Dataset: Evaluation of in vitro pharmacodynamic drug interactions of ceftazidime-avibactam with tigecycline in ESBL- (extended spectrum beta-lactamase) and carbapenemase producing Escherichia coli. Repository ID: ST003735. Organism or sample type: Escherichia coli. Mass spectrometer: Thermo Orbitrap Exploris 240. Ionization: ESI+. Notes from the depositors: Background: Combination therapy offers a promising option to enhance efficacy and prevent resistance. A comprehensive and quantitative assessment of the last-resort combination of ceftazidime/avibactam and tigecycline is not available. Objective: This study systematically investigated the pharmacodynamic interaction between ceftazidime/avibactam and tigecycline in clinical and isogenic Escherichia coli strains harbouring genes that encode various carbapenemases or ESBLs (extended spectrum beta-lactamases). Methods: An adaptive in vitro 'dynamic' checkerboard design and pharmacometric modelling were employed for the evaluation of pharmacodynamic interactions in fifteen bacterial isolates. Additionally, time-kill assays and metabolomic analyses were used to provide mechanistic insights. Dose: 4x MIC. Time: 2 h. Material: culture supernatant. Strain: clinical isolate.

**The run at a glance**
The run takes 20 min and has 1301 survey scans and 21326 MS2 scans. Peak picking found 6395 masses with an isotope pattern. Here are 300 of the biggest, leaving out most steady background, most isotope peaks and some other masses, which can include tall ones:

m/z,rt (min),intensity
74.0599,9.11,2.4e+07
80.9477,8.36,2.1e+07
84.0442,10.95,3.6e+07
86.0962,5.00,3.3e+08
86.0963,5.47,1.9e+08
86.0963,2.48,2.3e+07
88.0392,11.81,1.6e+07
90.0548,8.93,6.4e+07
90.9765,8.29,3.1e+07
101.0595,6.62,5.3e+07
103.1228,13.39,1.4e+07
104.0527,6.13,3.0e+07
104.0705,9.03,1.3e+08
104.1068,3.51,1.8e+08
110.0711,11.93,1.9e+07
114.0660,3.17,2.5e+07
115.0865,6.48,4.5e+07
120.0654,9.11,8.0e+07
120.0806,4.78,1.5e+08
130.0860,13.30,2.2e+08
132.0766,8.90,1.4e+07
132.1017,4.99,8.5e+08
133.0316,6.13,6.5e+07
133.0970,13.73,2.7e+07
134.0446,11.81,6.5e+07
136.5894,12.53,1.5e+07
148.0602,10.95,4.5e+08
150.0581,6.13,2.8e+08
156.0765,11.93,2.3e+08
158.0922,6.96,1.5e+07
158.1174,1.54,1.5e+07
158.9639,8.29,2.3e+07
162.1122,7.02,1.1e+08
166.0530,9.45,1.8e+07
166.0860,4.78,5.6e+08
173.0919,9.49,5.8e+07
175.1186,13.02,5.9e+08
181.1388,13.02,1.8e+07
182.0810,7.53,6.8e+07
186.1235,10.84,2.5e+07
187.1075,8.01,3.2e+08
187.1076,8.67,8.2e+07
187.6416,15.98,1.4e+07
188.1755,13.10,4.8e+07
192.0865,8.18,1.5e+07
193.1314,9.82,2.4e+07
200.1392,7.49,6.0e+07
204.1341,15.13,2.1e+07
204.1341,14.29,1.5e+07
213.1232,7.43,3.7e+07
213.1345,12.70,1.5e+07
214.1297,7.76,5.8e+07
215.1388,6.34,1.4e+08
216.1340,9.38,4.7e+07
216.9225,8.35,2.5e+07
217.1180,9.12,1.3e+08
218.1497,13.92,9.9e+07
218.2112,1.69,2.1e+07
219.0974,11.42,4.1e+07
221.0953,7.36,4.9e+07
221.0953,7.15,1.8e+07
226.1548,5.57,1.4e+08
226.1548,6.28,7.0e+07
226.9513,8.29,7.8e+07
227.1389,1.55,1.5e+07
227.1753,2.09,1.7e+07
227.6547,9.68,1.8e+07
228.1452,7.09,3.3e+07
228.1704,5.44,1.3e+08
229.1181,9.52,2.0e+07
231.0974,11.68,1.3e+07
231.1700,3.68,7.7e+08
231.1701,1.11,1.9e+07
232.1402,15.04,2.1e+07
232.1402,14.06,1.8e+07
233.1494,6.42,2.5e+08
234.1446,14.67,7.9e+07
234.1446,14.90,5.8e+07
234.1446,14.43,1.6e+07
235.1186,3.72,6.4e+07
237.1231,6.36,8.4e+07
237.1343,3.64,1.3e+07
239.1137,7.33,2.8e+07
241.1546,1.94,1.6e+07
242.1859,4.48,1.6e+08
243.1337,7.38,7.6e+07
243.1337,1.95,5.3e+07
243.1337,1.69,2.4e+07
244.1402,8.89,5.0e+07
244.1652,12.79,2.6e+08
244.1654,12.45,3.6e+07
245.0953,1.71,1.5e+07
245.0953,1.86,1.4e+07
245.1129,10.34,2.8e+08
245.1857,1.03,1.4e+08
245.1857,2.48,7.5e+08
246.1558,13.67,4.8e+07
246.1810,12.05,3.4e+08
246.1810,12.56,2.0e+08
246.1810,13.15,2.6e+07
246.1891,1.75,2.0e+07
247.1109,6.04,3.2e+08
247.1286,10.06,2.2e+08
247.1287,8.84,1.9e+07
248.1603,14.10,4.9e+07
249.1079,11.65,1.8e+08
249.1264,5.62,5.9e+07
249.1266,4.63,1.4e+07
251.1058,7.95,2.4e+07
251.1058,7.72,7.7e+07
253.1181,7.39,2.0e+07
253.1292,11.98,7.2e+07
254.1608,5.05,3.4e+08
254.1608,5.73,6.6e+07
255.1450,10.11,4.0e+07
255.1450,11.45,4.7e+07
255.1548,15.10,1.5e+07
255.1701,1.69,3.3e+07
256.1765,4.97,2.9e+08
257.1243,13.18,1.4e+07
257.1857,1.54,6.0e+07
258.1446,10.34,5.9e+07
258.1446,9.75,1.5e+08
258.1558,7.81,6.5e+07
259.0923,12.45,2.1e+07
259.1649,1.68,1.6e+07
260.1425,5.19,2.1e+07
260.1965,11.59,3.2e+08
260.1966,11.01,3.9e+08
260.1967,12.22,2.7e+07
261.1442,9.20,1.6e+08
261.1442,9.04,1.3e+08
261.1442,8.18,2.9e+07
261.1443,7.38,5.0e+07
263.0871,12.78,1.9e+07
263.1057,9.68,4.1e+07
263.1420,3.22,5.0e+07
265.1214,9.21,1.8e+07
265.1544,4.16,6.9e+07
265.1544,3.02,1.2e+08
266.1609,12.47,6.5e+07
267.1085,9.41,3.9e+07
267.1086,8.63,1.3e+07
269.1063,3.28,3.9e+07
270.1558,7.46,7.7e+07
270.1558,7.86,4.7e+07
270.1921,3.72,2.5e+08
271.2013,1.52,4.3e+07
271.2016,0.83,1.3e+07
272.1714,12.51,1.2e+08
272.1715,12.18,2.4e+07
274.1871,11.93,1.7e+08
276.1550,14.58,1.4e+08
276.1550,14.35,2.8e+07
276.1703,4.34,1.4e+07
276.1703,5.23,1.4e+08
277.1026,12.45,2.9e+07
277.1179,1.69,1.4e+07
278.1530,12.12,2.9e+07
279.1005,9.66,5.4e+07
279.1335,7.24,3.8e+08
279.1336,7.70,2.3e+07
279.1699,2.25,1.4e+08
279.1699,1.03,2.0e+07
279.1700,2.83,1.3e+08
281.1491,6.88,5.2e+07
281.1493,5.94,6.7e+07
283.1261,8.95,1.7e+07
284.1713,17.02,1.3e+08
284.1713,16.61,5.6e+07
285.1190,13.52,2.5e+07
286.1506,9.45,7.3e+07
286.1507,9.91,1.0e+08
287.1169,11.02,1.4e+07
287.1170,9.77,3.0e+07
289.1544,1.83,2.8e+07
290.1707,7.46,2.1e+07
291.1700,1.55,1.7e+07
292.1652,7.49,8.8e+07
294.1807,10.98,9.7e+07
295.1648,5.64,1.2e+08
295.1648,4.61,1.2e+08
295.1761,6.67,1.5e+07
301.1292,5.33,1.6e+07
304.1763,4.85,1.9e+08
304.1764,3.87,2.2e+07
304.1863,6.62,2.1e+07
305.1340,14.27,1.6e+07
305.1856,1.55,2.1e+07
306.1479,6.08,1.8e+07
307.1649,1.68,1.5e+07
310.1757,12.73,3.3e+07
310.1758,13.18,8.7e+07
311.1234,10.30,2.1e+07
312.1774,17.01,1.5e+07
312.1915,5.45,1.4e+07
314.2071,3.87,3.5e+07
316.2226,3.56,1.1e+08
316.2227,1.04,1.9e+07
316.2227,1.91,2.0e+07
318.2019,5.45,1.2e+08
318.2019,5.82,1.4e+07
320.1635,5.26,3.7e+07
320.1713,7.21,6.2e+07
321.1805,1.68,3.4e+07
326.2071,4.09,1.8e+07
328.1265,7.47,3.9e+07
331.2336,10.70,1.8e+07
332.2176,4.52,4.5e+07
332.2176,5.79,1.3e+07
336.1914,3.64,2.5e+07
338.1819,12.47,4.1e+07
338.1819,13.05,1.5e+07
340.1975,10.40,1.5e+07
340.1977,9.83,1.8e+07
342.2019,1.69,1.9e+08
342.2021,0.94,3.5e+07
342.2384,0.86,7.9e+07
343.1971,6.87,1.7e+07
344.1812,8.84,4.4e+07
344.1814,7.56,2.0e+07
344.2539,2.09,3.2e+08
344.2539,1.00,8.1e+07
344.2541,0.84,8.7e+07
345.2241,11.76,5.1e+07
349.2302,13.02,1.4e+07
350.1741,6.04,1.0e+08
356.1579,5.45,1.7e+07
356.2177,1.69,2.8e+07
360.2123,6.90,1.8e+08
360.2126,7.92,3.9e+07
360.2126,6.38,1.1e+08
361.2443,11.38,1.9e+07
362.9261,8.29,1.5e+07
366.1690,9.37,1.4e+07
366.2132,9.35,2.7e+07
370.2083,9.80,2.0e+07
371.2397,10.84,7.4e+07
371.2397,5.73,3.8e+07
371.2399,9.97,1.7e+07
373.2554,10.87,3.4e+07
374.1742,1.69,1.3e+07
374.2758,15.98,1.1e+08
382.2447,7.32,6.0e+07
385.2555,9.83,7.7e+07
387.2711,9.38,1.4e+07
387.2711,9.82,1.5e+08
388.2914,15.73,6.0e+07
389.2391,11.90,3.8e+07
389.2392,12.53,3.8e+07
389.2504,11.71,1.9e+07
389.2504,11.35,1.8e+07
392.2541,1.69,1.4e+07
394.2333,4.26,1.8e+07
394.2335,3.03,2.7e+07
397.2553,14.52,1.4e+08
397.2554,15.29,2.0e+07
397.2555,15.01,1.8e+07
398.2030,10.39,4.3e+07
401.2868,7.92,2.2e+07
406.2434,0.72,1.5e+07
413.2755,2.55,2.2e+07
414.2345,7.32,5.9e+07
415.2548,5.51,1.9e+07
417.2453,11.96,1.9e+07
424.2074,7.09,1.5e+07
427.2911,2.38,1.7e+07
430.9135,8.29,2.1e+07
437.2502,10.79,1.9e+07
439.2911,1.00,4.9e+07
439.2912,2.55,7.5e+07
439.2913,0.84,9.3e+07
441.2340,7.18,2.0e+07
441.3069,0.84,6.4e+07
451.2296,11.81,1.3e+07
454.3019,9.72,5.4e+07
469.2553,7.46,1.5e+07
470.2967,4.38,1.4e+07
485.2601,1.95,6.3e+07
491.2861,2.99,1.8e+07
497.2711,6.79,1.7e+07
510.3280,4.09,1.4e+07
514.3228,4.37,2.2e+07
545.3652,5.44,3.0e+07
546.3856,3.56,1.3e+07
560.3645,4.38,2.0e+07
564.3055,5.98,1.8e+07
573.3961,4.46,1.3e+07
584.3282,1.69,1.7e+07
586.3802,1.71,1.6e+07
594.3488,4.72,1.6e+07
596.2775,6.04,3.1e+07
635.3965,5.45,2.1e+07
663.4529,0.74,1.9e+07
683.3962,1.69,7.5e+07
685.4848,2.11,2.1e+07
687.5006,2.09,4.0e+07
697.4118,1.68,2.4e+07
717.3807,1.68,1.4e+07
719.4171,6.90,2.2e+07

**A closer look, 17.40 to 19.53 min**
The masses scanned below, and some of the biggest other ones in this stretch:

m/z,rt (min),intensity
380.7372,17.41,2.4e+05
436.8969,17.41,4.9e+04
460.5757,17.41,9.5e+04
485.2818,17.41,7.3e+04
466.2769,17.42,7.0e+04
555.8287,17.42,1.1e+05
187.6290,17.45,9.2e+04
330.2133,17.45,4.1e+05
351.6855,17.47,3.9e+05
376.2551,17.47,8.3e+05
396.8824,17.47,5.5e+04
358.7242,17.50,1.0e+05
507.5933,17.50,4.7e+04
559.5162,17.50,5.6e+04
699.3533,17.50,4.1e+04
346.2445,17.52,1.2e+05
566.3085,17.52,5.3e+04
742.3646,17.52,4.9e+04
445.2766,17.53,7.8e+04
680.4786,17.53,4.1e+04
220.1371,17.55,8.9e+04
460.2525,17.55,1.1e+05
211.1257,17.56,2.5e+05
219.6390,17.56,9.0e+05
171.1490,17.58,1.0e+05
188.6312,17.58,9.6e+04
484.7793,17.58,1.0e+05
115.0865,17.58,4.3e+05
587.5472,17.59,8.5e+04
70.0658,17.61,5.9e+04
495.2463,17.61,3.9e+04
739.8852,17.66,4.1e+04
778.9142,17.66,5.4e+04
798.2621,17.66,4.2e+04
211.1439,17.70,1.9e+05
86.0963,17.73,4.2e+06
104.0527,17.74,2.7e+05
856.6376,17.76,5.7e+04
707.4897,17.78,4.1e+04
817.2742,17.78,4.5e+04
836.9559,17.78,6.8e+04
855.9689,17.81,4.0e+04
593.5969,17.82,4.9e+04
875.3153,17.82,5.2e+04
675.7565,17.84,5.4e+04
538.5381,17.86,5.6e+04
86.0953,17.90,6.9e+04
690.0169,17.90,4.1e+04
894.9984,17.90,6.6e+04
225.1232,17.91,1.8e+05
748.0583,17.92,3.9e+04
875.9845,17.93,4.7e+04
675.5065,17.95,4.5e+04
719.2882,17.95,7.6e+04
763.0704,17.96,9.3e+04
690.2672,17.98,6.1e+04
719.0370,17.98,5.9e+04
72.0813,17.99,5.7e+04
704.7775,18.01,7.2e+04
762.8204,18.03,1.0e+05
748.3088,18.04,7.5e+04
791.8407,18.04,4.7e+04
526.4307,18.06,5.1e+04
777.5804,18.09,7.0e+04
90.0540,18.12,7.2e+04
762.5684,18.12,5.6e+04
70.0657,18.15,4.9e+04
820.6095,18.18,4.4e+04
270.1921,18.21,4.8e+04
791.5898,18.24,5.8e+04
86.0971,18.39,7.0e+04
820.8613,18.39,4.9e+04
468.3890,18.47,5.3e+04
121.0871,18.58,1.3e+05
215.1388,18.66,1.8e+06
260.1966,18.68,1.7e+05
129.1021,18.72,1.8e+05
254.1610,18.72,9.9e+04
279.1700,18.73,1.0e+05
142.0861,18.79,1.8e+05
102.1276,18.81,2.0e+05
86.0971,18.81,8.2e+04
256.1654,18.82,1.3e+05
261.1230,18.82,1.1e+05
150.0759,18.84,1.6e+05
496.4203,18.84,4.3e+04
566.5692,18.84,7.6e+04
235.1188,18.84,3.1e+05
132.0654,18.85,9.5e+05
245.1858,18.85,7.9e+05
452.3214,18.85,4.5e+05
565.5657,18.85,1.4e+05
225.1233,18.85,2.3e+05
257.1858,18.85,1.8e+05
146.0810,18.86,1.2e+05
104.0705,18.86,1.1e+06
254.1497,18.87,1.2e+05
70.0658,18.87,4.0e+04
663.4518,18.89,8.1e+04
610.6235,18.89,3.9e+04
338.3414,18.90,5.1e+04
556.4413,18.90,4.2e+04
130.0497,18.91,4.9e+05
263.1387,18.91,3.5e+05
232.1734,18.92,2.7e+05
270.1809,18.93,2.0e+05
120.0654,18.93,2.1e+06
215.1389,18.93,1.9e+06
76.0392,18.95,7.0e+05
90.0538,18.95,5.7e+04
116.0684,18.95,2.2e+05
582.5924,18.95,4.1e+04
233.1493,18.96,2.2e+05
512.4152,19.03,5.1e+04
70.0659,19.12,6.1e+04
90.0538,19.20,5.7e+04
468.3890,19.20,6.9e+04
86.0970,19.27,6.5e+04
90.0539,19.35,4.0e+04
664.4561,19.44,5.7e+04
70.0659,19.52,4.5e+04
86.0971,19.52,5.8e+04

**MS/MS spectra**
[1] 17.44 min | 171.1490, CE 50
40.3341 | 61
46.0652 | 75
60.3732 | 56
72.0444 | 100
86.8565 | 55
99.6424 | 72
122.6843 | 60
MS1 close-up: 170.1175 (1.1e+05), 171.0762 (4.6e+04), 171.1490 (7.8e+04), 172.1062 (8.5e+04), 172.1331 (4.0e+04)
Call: Ion formula C9H19N2O+; adduct and structure open. A better scan would help confirm this. Much of the strong signal is not assigned to this ion.

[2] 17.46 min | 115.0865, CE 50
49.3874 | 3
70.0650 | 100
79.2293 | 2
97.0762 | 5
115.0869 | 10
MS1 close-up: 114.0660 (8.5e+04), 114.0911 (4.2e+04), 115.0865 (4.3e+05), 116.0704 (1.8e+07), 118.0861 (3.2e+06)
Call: Ion formula C5H11N2O+; adduct and structure open. Class: Carboxylic acids and derivatives.
Candidates, with the chance of each: 3-aminopiperidin-2-one, NC1CCCNC1=O as [M+H]+ (0.27) | Ornithine, NCCCC(N)C(=O)O as [M+H-H2O]+ (0.27) | prolinamide, NC(=O)C1CCCN1 as [M+H]+ (0.07) | none of these (0.39)
Annotated peaks: m/z 115.0869 C5H11N2O+ precursor | m/z 97.0762 C5H9N2+ | m/z 70.0650 C4H8N+

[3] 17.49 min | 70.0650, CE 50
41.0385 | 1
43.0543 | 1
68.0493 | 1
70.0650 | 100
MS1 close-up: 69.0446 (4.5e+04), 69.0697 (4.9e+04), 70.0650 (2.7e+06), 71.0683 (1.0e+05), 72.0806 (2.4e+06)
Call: Ion formula C4H8N+; adduct and structure open.
Annotated peaks: m/z 70.0650 C4H8N+ precursor | m/z 43.0543 C3H7+ | m/z 41.0385 C3H5+

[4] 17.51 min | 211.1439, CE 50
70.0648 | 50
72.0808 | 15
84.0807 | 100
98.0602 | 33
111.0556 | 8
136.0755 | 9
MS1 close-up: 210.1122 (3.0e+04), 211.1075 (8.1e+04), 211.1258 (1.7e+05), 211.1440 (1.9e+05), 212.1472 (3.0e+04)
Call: Likely formula C11H18N2O2 ([M+H]+, ion C11H19N2O2+). The spectrum may be mixed.
Candidates for C11H18N2O2 [M+H]+, with the chance of each: Cyclo(proline-leucine), CC(C)CC1NC(=O)C2CCCN2C1=O (0.13) | CC(C)C1C(=O)N2CCCC2C(=O)N1C (0.07) | none of these (0.80)
Annotated peaks: m/z 136.0755 C8H10NO+ | m/z 111.0556 C5H7N2O+ | m/z 98.0602 C5H8NO+ | m/z 84.0807 C5H10N+ | m/z 72.0808 C4H10N+ | m/z 70.0648 C4H8N+

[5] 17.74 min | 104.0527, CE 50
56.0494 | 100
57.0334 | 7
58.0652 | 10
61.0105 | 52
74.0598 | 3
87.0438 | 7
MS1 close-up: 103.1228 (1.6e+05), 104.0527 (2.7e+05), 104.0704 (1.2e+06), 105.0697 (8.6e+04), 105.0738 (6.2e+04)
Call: Ion formula C4H10NS+; adduct and structure open. Possibly formed in the source.
Annotated peaks: m/z 61.0105 C2H5S+ | m/z 58.0652 C3H8N+ | m/z 56.0494 C3H6N+

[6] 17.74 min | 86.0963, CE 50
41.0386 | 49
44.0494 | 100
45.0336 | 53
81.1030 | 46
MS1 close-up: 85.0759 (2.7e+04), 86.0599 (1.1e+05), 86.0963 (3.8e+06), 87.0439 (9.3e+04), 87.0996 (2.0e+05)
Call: Ion formula C5H12N+; adduct and structure open.
Annotated peaks: m/z 44.0494 C2H6N+ | m/z 41.0386 C3H5+

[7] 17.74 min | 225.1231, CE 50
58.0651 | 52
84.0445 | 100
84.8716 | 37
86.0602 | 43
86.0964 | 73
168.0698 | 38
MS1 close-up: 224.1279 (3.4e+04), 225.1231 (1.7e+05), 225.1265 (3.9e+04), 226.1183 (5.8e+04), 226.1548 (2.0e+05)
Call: Ion formula C11H17N2O3+; adduct and structure open.
Annotated peaks: m/z 86.0964 C5H12N+ | m/z 86.0602 C4H8NO+ | m/z 84.0445 C4H6NO+ | m/z 58.0651 C3H8N+

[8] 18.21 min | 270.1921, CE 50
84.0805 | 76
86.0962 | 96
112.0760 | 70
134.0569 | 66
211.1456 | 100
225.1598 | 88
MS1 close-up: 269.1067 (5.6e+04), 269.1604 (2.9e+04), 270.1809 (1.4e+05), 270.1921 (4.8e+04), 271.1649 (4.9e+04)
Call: Tentative composition C12H24N5O2+. This spectrum alone may not be enough to confirm it. The spectrum may be mixed.

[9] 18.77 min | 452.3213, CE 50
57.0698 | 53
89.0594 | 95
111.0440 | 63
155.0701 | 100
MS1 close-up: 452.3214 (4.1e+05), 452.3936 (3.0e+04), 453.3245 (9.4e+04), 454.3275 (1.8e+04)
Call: Tentatively Bis[2-(2-butoxyethoxy)ethyl] hexandioate, CCCCOCCOCCOC(=O)CCCCC(=O)OCCOCCOCCCC (C22H42O8, [M+NH4]+).
Candidates for C22H42O8 [M+NH4]+, with the chance of each: Bis[2-(2-butoxyethoxy)ethyl] hexandioate, CCCCOCCOCCOC(=O)CCCCC(=O)OCCOCCOCCCC (0.51) | bis[2-[2-(2-methylpropoxy)ethoxy]ethyl] hexanedioate, CC(C)COCCOCCOC(=O)CCCCC(=O)OCCOCCOCC(C)C (0.04) | none of these (0.45)
Annotated peaks: m/z 155.0701 C8H11O3+ | m/z 111.0440 C6H7O2+ | m/z 89.0594 C4H9O2+ | m/z 57.0698 C4H9+

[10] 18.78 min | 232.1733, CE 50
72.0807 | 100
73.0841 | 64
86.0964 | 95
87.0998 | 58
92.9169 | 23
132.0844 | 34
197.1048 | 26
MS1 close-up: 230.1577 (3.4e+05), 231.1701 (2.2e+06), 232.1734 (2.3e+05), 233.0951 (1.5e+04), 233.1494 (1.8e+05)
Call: Ion formula C11H23N2O3+; adduct and structure open. The selected precursor is its M+1 isotope peak.

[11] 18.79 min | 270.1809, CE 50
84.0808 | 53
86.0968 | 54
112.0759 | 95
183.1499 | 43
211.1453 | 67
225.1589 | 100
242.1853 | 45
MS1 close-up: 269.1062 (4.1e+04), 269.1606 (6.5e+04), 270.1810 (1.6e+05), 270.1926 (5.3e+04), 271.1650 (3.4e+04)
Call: Tentative composition C13H24N3O3+.
Annotated peaks: m/z 242.1853 C12H24N3O2+ | m/z 225.1589 C12H21N2O2+ | m/z 183.1499 C10H19N2O+ | m/z 112.0759 C6H10NO+ | m/z 86.0968 C5H12N+ | m/z 84.0808 C5H10N+

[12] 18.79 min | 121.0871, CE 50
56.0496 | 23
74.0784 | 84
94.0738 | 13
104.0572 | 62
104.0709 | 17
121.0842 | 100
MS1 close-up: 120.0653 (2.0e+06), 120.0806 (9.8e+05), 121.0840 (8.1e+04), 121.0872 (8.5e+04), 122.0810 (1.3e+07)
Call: Small ions: 56.0496 C3H6N+. The spectrum may be mixed.

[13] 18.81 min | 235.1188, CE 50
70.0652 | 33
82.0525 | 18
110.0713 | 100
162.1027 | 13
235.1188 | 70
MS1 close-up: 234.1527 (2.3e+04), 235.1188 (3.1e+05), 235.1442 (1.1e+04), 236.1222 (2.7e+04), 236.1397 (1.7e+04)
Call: Likely Cyclo(his-pro), O=C1C(Cc2cnc[nH]2)N=C(O)C2CCCN12 (C11H14N4O2, [M+H]+). Class: Carboxylic acids and derivatives.
Candidates for C11H14N4O2 [M+H]+, with the chance of each: Cyclo(his-pro), O=C1C(Cc2cnc[nH]2)N=C(O)C2CCCN12 (0.86) | none of these (0.14)
Annotated peaks: m/z 235.1188 C11H15N4O2+ precursor | m/z 162.1027 C9H12N3+ | m/z 110.0713 C5H8N3+ histidine immonium | m/z 70.0652 C4H8N+ pyrrolinium (proline/pyrrolidine immonium)

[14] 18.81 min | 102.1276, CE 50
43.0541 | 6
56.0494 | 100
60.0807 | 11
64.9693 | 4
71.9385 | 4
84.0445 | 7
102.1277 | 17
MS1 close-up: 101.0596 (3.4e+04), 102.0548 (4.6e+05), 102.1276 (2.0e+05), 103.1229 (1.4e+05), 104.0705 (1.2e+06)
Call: Likely formula C6H15N ([M+H]+, ion C6H16N+). The spectrum may be mixed.

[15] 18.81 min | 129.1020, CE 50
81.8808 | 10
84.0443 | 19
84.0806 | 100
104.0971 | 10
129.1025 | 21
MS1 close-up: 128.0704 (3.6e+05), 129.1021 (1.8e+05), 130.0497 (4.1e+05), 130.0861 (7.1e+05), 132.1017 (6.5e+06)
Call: Likely formula C6H12N2O ([M+H]+, ion C6H13N2O+). Class: Carboxylic acids and derivatives.
Candidates for C6H12N2O [M+H]+, with the chance of each: NC1CCCCNC1=O (0.18) | none of these (0.82)
Annotated peaks: m/z 129.1025 C6H13N2O+ precursor | m/z 84.0806 C5H10N+ | m/z 84.0443 C4H6NO+

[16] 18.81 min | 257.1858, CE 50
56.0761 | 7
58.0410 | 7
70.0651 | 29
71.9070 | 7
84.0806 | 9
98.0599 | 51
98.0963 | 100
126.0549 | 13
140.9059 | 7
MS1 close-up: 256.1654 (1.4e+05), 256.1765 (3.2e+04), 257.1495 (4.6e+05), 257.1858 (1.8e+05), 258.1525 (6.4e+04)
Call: Tentative composition C13H25N2O3+. The spectrum may be mixed.
Annotated peaks: m/z 126.0549 C6H8NO2+ | m/z 98.0963 C6H12N+ | m/z 98.0599 C5H8NO+ | m/z 84.0806 C5H10N+ | m/z 70.0651 C4H8N+

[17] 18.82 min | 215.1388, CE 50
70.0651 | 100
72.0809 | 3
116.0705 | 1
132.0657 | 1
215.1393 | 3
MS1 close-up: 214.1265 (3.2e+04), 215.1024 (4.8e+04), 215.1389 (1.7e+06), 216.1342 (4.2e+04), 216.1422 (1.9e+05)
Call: [M+H]+ of C10H18N2O3; probably H-Pro-Val-OH, CC(C)C(NC(=O)C1CCCN1)C(=O)O or a near isomer. Class: Carboxylic acids and derivatives.
Annotated peaks: m/z 215.1393 C10H19N2O3+ precursor | m/z 70.0651 C4H8N+

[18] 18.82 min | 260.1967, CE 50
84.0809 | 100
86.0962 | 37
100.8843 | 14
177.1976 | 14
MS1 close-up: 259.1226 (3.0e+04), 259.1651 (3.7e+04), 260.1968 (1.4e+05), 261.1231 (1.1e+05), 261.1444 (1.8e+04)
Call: [M+H]+ of C12H25N3O3; probably H-Lys-Leu-OH, CC(C)CC(NC(=O)C(N)CCCCN)C(=O)O or a near isomer. Class: Carboxylic acids and derivatives.
Candidates for C12H25N3O3 [M+H]+, with the chance of each: H-Lys-Leu-OH, CC(C)CC(NC(=O)C(N)CCCCN)C(=O)O (0.27) | none of these (0.73)
Annotated peaks: m/z 86.0962 C5H12N+ | m/z 84.0809 C5H10N+

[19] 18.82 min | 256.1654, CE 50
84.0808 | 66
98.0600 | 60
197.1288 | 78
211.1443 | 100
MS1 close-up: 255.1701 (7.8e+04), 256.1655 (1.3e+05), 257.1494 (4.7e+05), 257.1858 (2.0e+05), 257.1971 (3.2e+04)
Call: Ion formula C12H22N3O3+; adduct and structure open. Class: Carboxylic acids and derivatives. A better scan would help confirm this.
Annotated peaks: m/z 211.1443 C11H19N2O2+ | m/z 197.1288 C10H17N2O2+ | m/z 98.0600 C5H8NO+ | m/z 84.0808 C5H10N+

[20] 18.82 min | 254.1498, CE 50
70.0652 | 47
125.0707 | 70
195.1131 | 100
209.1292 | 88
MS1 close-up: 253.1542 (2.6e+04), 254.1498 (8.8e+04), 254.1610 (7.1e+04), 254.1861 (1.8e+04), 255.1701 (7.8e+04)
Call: Tentative composition C12H20N3O3+. The spectrum may be mixed.
Annotated peaks: m/z 209.1292 C11H17N2O2+ | m/z 195.1131 C10H15N2O2+ | m/z 125.0707 C6H9N2O+ | m/z 70.0652 C4H8N+

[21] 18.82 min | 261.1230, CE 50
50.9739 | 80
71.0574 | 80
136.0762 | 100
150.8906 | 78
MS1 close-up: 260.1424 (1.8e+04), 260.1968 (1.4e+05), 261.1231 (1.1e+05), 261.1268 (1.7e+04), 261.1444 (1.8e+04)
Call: Tentative composition C14H17N2O3+.

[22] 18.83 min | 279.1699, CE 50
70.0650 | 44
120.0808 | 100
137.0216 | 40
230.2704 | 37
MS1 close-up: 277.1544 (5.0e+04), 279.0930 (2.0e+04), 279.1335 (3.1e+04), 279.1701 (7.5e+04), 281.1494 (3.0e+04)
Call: Tentative composition C15H23N2O3+. Class: Carboxylic acids and derivatives.
Annotated peaks: m/z 120.0808 C8H10N+ | m/z 70.0650 C4H8N+

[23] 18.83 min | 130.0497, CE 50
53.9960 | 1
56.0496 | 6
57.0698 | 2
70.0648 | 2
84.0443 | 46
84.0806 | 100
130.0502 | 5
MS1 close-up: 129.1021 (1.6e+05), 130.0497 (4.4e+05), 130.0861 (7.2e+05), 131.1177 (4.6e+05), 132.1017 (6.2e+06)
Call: Likely formula C5H7NO3 ([M+H]+, ion C5H8NO3+). Much of the strong signal is not assigned to this ion. The spectrum may be mixed.

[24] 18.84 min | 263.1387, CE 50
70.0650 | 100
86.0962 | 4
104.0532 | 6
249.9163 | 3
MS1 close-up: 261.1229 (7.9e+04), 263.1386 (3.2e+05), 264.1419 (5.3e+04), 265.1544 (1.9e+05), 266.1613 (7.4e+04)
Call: Likely formula C14H18N2O3 ([M+H]+, ion C14H19N2O3+). A better scan would help confirm this.
Candidates for C14H18N2O3 [M+H]+, with the chance of each: Prolylyphenylalanine, O=C(O)C(Cc1ccccc1)NC(=O)C1CCCN1 (0.24) | none of these (0.76)
Annotated peaks: m/z 70.0650 C4H8N+

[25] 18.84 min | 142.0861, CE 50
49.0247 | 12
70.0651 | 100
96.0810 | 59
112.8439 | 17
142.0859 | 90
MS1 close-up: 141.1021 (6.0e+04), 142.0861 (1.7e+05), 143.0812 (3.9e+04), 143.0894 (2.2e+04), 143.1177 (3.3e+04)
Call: Likely formula C7H11NO2 ([M+H]+, ion C7H12NO2+).
Annotated peaks: m/z 142.0859 C7H12NO2+ precursor | m/z 96.0810 C6H10N+ | m/z 70.0651 C4H8N+

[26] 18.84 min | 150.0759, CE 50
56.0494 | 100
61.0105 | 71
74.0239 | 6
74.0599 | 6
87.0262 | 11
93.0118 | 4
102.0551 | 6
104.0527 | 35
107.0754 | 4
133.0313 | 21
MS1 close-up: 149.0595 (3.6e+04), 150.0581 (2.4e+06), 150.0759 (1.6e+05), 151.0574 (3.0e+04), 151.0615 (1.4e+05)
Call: Likely formula C5H11NO4 ([M+H]+, ion C5H12NO4+). Much of the strong signal is not assigned to this ion. The spectrum may be mixed.

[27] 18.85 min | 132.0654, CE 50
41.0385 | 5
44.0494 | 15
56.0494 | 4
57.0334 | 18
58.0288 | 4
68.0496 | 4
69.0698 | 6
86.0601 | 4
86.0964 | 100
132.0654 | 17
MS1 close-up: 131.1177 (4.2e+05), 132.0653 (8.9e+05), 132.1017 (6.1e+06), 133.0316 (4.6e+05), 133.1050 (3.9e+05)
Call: Ion formula C5H10NO3+; adduct and structure open. Much of the strong signal is not assigned to this ion. The spectrum may be mixed.

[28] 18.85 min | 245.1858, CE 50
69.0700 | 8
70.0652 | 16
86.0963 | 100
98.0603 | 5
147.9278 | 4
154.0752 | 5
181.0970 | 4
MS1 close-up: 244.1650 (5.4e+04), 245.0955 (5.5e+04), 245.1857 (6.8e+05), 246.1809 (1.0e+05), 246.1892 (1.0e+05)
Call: Tentatively H-Leu-Ile-OH, CCC(C)C(NC(=O)C(N)CC(C)C)C(=O)O or a related isomer (C12H24N2O3, [M+H]+). Class: Carboxylic acids and derivatives.
Annotated peaks: m/z 98.0603 C5H8NO+ | m/z 86.0963 C5H12N+ | m/z 70.0652 C4H8N+ | m/z 69.0700 C5H9+

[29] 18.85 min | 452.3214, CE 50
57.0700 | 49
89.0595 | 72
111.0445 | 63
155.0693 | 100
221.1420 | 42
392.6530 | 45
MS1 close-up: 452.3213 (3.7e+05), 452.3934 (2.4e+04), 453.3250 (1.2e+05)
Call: [M+NH4]+ of C22H42O8; probably Bis[2-(2-butoxyethoxy)ethyl] hexandioate, CCCCOCCOCCOC(=O)CCCCC(=O)OCCOCCOCCCC or a near isomer.
Candidates for C22H42O8 [M+NH4]+, with the chance of each: Bis[2-(2-butoxyethoxy)ethyl] hexandioate, CCCCOCCOCCOC(=O)CCCCC(=O)OCCOCCOCCCC (0.49) | bis[2-[2-(2-methylpropoxy)ethoxy]ethyl] hexanedioate, CC(C)COCCOCCOC(=O)CCCCC(=O)OCCOCCOCC(C)C (0.04) | none of these (0.47)
Annotated peaks: m/z 155.0693 C8H11O3+ | m/z 111.0445 C6H7O2+ | m/z 89.0595 C4H9O2+ | m/z 57.0700 C4H9+

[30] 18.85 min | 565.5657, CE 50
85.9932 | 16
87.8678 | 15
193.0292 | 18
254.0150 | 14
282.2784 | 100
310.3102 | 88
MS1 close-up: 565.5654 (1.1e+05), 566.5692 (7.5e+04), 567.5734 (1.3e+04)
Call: Tentative composition C36H73N2O2+.
Candidates for C36H72N2O2 [M+H]+, with the chance of each: N-[2-(hexadecanoylamino)ethyl]octadecanamide, CCCCCCCCCCCCCCCCCC(=O)NCCNC(=O)CCCCCCCCCCCCCCC (0.20) | none of these (0.80)
Annotated peaks: m/z 310.3102 C20H40NO+ | m/z 282.2784 C18H36NO+

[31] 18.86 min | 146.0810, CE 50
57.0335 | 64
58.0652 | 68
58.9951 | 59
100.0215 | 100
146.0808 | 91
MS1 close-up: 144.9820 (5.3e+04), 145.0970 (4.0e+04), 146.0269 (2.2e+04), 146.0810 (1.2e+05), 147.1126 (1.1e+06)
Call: Likely formula C6H11NO3 ([M+H]+, ion C6H12NO3+).

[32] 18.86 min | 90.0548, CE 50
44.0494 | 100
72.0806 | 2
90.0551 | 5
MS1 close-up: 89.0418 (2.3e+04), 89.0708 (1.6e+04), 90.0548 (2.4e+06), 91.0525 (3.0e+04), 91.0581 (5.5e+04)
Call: Tentatively Alanine, CC(N)C(=O)O (C3H7NO2, [M+H]+). Class: Carboxylic acids and derivatives.
Candidates for C3H7NO2 [M+H]+, with the chance of each: Alanine, CC(N)C(=O)O (0.51) | Sarcosine, CNCC(=O)O (0.13) | none of these (0.36)
Annotated peaks: m/z 90.0551 C3H8NO2+ precursor | m/z 44.0494 C2H6N+

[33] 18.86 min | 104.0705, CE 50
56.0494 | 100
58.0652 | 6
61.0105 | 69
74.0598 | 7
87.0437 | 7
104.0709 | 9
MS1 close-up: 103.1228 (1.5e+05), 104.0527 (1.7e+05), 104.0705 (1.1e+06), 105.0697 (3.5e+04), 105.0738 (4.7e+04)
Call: Likely formula C4H9NO2 ([M+H]+, ion C4H10NO2+).
Candidates for C4H9NO2 [M+H]+, with the chance of each: (3-aminooxetan-3-yl)methanol, NC1(CO)COC1 (0.11) | none of these (0.89)
Annotated peaks: m/z 104.0709 C4H10NO2+ precursor | m/z 87.0437 C4H7O2+ | m/z 74.0598 C3H8NO+ | m/z 58.0652 C3H8N+ | m/z 56.0494 C3H6N+

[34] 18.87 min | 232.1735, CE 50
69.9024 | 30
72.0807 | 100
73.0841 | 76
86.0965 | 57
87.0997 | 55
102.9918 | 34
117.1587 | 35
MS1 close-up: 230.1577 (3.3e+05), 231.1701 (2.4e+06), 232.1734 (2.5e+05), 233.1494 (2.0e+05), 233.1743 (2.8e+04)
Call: Ion formula C11H23N2O3+; adduct and structure open. The selected precursor is its M+1 isotope peak.

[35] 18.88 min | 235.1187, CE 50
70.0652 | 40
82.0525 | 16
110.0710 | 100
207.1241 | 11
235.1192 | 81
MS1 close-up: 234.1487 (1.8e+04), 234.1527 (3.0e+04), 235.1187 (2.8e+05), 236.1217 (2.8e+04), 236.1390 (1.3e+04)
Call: Likely Cyclo(his-pro), O=C1C(Cc2cnc[nH]2)N=C(O)C2CCCN12 (C11H14N4O2, [M+H]+). Class: Carboxylic acids and derivatives.
Candidates for C11H14N4O2 [M+H]+, with the chance of each: Cyclo(his-pro), O=C1C(Cc2cnc[nH]2)N=C(O)C2CCCN12 (0.85) | none of these (0.15)
Annotated peaks: m/z 235.1192 C11H15N4O2+ precursor | m/z 207.1241 C10H15N4O+ | m/z 110.0710 C5H8N3+ histidine immonium | m/z 70.0652 C4H8N+ pyrrolinium (proline/pyrrolidine immonium)

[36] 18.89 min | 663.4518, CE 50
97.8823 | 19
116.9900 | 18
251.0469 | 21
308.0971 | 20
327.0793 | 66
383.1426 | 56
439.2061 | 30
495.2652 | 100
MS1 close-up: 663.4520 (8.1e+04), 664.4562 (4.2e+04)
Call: [M+H]+ of C42H63O4P; probably Tris(2,4-di-tert-butylphenyl)phosphate, CC(C)(C)c1ccc(OP(=O)(Oc2ccc(C(C)(C)C)cc2C(C)(C)C)Oc2ccc(C(C)(C)C)cc2C(C)(C)C)c(C(C)(C)C)c1 or a near isomer.

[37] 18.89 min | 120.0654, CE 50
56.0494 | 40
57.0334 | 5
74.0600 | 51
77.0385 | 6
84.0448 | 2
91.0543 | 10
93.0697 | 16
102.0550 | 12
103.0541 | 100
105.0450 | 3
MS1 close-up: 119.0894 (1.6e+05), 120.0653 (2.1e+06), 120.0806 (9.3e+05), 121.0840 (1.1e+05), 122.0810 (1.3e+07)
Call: Ion formula C4H10NO3+; adduct and structure open.

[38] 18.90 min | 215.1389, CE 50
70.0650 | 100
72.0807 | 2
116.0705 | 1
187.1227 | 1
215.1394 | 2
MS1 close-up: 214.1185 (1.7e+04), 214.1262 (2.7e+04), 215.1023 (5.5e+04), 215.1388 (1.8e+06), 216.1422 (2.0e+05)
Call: [M+H]+ of C10H18N2O3; probably H-Pro-Val-OH, CC(C)C(NC(=O)C1CCCN1)C(=O)O or a near isomer. Class: Carboxylic acids and derivatives.
Annotated peaks: m/z 215.1394 C10H19N2O3+ precursor | m/z 70.0650 C4H8N+

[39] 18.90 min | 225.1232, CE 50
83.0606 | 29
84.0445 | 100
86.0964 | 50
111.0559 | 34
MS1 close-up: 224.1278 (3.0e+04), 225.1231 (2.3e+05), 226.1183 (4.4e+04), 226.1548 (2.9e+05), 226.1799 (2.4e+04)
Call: Likely formula C11H16N2O3 ([M+H]+, ion C11H17N2O3+). Class: Carboxylic acids and derivatives.
Annotated peaks: m/z 111.0559 C5H7N2O+ | m/z 86.0964 C5H12N+ | m/z 84.0445 C4H6NO+ | m/z 83.0606 C4H7N2+

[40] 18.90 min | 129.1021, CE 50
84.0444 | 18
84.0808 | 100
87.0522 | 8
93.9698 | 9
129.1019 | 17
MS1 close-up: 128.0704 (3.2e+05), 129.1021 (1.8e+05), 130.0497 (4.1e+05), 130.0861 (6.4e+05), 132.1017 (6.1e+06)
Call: Likely formula C6H12N2O ([M+H]+, ion C6H13N2O+). Class: Carboxylic acids and derivatives.
Candidates for C6H12N2O [M+H]+, with the chance of each: NC1CCCCNC1=O (0.18) | none of these (0.82)
Annotated peaks: m/z 129.1019 C6H13N2O+ precursor | m/z 84.0808 C5H10N+ | m/z 84.0444 C4H6NO+

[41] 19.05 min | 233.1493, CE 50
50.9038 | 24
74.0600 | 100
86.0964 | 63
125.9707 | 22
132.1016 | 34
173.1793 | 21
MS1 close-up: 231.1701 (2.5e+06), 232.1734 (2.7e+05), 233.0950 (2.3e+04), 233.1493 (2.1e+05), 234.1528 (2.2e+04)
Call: Likely formula C10H20N2O4 ([M+H]+, ion C10H21N2O4+). Class: Carboxylic acids and derivatives.
Annotated peaks: m/z 132.1016 C6H14NO2+ | m/z 86.0964 C5H12N+ | m/z 74.0600 C3H8NO+

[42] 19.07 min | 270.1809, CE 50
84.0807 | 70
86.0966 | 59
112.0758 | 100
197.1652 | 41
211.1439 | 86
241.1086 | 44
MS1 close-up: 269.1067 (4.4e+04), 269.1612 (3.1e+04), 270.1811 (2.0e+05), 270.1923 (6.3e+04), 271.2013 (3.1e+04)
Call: Tentative composition C13H24N3O3+.
Annotated peaks: m/z 211.1439 C11H19N2O2+ | m/z 197.1652 C11H21N2O+ | m/z 112.0758 C6H10NO+ | m/z 86.0966 C5H12N+ | m/z 84.0807 C5H10N+

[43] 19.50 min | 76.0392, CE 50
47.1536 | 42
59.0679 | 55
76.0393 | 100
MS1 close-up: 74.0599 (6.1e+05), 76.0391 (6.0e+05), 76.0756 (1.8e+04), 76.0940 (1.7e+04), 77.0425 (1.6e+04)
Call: Tentative composition C2H6NO2+. A better scan would help confirm this.

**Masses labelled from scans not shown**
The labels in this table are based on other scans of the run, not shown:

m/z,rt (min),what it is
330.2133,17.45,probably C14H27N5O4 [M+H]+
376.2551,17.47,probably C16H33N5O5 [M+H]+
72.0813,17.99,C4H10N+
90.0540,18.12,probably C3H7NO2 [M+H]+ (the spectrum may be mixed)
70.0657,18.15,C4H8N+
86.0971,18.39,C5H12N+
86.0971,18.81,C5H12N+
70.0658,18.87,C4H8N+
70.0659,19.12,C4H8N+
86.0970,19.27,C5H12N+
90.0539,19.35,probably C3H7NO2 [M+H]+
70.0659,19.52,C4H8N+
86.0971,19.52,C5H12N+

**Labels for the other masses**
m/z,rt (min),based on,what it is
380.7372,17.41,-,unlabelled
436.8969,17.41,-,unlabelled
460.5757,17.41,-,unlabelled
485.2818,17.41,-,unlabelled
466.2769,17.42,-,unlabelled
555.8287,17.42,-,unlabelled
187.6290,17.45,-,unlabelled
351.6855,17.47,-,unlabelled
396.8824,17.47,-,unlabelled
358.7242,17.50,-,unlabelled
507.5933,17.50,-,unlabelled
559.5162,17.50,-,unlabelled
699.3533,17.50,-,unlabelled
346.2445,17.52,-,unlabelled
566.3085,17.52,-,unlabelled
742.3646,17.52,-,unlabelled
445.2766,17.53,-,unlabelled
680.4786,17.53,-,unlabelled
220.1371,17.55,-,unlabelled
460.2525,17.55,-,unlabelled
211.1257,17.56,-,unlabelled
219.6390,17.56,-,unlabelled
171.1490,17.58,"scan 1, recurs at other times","probably C9H19N2O+ (the spectrum may be mixed) (perhaps background, or a peak's tail)"
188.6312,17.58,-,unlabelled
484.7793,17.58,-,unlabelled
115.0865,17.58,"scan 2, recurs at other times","C5H11N2O+ (perhaps background, or a peak's tail)"
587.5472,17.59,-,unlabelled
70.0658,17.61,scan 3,C4H8N+
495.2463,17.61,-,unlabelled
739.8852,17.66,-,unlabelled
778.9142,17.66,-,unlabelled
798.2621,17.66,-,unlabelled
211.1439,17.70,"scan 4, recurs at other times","probably C11H18N2O2 [M+H]+ (the spectrum may be mixed) (perhaps background, or a peak's tail)"
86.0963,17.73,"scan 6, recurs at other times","C5H12N+ (perhaps background, or a peak's tail)"
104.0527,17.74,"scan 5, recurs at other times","C4H10NS+ (perhaps background, or a peak's tail)"
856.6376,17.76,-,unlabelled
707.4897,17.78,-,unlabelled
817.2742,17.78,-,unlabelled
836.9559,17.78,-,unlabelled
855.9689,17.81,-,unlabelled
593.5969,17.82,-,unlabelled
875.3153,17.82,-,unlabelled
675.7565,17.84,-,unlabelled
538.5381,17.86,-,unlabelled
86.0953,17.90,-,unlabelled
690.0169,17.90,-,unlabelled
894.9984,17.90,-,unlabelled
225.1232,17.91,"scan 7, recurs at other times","C11H17N2O3+ (perhaps background, or a peak's tail)"
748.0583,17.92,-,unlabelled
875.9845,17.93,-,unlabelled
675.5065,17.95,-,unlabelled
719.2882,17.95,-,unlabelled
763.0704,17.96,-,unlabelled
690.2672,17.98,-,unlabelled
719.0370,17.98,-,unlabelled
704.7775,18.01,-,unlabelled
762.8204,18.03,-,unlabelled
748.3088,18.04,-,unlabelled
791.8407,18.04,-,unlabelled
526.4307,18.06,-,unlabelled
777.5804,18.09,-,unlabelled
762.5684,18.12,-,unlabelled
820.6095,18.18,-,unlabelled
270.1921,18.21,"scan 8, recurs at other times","tentatively C12H24N5O2+ (the spectrum may be mixed) (perhaps background, or a peak's tail)"
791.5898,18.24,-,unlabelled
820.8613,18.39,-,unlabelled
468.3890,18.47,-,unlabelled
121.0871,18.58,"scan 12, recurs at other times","unlabelled (perhaps background, or a peak's tail)"
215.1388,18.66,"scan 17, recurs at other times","likely H-Pro-Val-OH or an isomer, C10H18N2O3 [M+H]+ (perhaps background, or a peak's tail)"
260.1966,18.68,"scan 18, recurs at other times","likely H-Lys-Leu-OH or an isomer, C12H25N3O3 [M+H]+ (perhaps background, or a peak's tail)"
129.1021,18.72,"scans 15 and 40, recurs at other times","probably C6H12N2O [M+H]+ (perhaps background, or a peak's tail)"
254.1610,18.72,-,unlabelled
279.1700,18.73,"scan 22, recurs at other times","tentatively C15H23N2O3+ (perhaps background, or a peak's tail)"
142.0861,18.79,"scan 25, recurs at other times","probably C7H11NO2 [M+H]+ (perhaps background, or a peak's tail)"
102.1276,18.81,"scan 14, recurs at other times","probably C6H15N [M+H]+ (the spectrum may be mixed) (perhaps background, or a peak's tail)"
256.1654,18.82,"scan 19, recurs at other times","probably C12H22N3O3+ (perhaps background, or a peak's tail)"
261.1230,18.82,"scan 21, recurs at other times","tentatively C14H17N2O3+ (perhaps background, or a peak's tail)"
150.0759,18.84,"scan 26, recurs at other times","probably C5H11NO4 [M+H]+ (the spectrum may be mixed) (perhaps background, or a peak's tail)"
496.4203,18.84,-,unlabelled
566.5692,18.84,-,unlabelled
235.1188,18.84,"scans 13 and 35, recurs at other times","likely Cyclo(his-pro), C11H14N4O2 [M+H]+ (perhaps background, or a peak's tail)"
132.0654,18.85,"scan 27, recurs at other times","probably C5H10NO3+ (the spectrum may be mixed) (perhaps background, or a peak's tail)"
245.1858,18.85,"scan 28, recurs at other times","tentatively H-Leu-Ile-OH or an isomer, C12H24N2O3 [M+H]+ (perhaps background, or a peak's tail)"
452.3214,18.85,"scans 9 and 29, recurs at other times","likely Bis[2-(2-butoxyethoxy)ethyl] hexandioate or an isomer, C22H42O8 [M+NH4]+, usually a lab contaminant (perhaps background, or a peak's tail)"
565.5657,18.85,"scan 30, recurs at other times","tentatively C36H73N2O2+ (perhaps background, or a peak's tail)"
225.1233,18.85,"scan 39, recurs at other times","probably C11H16N2O3 [M+H]+ (perhaps background, or a peak's tail)"
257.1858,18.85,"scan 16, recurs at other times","tentatively C13H25N2O3+ (the spectrum may be mixed) (perhaps background, or a peak's tail)"
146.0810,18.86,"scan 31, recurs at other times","probably C6H11NO3 [M+H]+ (perhaps background, or a peak's tail)"
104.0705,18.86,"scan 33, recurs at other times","probably C4H9NO2 [M+H]+ (perhaps background, or a peak's tail)"
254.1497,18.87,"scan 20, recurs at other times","tentatively C12H20N3O3+ (the spectrum may be mixed) (perhaps background, or a peak's tail)"
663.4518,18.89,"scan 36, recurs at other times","likely Tris(2,4-di-tert-butylphenyl)phosphate or an isomer, C42H63O4P [M+H]+, usually a lab contaminant (perhaps background, or a peak's tail)"
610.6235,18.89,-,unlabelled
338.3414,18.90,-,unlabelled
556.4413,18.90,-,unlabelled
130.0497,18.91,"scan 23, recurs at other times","probably C5H7NO3 [M+H]+ (the spectrum may be mixed) (perhaps background, or a peak's tail)"
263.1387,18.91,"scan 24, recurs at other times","probably C14H18N2O3 [M+H]+ (perhaps background, or a peak's tail)"
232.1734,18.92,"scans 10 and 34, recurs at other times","perhaps an isotope peak of C11H23N2O3+ (perhaps background, or a peak's tail)"
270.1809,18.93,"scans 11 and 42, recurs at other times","tentatively C13H24N3O3+ (perhaps background, or a peak's tail)"
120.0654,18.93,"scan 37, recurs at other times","probably C4H10NO3+ (perhaps background, or a peak's tail)"
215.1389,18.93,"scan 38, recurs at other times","likely H-Pro-Val-OH or an isomer, C10H18N2O3 [M+H]+ (perhaps background, or a peak's tail)"
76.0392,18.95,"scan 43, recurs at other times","tentatively C2H6NO2+ (perhaps background, or a peak's tail)"
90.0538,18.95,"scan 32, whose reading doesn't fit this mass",unlabelled
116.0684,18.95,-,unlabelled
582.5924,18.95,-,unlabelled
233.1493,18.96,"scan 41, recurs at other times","probably C10H20N2O4 [M+H]+ (perhaps background, or a peak's tail)"
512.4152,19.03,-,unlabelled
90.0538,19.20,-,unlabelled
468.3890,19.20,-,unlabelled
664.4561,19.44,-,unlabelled